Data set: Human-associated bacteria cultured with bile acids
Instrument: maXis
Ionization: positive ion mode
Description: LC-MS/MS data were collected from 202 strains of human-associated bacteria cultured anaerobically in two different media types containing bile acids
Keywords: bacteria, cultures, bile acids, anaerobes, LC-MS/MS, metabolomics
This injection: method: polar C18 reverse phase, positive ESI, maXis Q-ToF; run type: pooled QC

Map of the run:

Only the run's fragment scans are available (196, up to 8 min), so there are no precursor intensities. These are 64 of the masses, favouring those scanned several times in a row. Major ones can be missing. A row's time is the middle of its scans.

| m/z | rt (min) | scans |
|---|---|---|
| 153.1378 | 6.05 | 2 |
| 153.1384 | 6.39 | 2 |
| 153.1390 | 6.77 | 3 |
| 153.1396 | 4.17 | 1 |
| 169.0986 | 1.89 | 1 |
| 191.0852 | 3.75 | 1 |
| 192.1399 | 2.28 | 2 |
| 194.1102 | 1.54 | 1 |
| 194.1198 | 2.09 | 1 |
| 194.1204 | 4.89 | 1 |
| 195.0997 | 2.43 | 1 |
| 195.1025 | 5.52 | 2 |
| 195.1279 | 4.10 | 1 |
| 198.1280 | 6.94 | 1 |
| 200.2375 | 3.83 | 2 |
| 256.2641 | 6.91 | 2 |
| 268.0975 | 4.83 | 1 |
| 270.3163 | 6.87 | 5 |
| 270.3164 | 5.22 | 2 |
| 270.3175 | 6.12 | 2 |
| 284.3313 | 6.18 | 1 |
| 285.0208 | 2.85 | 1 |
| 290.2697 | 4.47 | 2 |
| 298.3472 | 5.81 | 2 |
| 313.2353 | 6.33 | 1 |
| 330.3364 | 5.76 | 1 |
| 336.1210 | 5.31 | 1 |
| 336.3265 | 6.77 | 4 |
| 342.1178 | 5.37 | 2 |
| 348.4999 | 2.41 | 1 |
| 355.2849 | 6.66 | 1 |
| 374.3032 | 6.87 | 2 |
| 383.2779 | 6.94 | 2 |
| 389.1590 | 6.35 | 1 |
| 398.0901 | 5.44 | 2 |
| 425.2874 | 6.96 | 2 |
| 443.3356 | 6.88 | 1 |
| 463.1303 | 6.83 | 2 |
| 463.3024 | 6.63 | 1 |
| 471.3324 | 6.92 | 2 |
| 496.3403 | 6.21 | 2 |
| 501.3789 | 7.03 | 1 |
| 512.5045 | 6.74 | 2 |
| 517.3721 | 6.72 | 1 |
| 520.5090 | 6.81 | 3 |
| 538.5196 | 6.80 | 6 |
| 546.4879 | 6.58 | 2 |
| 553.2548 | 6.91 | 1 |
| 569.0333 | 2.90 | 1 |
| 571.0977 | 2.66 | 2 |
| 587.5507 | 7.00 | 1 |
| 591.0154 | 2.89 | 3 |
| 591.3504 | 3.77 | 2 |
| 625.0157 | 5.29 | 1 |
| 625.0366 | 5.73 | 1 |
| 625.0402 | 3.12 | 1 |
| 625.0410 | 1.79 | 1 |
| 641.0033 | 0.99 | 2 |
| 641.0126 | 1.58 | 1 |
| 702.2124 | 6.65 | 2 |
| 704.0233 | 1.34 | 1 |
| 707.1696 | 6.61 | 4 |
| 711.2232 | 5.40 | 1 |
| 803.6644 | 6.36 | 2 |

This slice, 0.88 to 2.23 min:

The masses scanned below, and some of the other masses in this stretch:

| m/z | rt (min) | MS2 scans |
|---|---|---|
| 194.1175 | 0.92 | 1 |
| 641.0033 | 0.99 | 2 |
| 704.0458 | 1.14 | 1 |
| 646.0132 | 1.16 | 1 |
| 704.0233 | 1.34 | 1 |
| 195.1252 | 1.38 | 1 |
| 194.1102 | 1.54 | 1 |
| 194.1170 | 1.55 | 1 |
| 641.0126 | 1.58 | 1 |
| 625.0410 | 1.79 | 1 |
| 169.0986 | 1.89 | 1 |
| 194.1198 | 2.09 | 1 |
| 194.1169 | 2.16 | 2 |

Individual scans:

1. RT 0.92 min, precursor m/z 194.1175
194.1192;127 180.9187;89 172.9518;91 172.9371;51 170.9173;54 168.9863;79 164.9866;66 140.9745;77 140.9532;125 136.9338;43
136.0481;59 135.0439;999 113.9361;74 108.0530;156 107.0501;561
Best ion formula, uncertain: C11H16NO2+. This scan alone may not settle the call.
Peak assignments: 194.1192 = precursor | 135.0439 = C8H7O2+ (loss of C3H9N) | 107.0501 = C7H7O+ (loss of C4H9NO)

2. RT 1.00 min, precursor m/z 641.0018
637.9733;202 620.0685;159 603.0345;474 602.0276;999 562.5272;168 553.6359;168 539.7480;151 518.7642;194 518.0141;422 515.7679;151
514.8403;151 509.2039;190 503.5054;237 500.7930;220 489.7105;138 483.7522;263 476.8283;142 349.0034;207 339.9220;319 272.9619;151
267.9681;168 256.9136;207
Reads as inorganic or metal-containing ion.

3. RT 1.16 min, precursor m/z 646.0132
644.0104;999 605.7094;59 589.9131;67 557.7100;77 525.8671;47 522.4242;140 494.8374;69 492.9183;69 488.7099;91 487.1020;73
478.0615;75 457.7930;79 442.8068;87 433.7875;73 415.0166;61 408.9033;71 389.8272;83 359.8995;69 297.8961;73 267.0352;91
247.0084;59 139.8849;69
Reads as inorganic or metal-containing ion.

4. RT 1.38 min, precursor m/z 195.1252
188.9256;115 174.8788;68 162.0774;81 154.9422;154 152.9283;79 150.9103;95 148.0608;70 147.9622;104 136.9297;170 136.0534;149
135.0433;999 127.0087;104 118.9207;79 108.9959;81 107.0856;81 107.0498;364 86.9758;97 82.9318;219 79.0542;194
No confident match or formula.

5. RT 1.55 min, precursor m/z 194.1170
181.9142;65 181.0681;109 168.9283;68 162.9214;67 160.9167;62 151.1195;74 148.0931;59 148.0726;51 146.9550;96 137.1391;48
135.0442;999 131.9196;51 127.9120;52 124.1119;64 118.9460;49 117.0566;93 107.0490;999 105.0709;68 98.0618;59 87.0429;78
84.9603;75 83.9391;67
Ion formula C11H16NO2+; adduct and structure open. This scan alone may not settle the call.
Peak assignments: 135.0442 = C8H7O2+ (loss of C3H9N) | 124.1119 = C8H14N+ (loss of C3H2O2) | 107.0490 = C7H7O+ (loss of C4H9NO) | 105.0709 = C8H9+ (loss of C3H7NO2)
Chance of each structure for C11H16NO2 [M]+: (4-carboxyphenyl)methyl-trimethylazanium, C[N+](C)(C)Cc1ccc(C(=O)O)cc1, p=24% | other, p=76%

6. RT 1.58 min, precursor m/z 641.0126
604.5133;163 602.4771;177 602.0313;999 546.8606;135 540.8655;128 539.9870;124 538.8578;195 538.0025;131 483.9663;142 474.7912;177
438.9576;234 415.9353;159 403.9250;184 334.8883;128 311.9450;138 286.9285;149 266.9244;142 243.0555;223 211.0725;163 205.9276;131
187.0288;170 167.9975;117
Reads as inorganic or metal-containing ion.

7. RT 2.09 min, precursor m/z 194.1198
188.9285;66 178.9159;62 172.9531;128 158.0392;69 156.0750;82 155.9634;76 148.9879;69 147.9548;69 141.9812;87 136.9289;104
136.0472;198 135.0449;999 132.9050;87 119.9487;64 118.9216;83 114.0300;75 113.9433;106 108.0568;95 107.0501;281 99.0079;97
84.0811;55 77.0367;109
Small ions: 84.0811 C5H10N+.

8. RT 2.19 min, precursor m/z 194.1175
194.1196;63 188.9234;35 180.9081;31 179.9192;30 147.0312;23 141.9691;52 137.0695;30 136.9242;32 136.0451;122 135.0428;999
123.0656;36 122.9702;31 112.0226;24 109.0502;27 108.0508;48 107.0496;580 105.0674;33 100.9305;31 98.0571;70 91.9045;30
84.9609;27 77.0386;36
Ion formula C11H16NO2+; adduct and structure open. This scan alone may not settle the call.

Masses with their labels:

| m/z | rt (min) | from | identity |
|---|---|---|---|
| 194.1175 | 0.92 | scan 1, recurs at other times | tentatively C11H16NO2+ (perhaps background, or a peak's tail) |
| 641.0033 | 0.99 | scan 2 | probably an inorganic or metal-containing ion |
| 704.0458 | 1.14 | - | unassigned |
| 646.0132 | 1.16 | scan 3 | probably an inorganic or metal-containing ion |
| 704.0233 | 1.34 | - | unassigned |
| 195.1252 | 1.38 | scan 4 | unassigned |
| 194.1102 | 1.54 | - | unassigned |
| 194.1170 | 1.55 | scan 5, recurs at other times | probably C11H16NO2+ (perhaps background, or a peak's tail) |
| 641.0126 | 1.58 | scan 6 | probably an inorganic or metal-containing ion |
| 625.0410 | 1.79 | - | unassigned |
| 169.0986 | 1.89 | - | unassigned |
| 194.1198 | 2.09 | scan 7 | unassigned |
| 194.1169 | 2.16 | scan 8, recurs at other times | probably C11H16NO2+ (perhaps background, or a peak's tail) |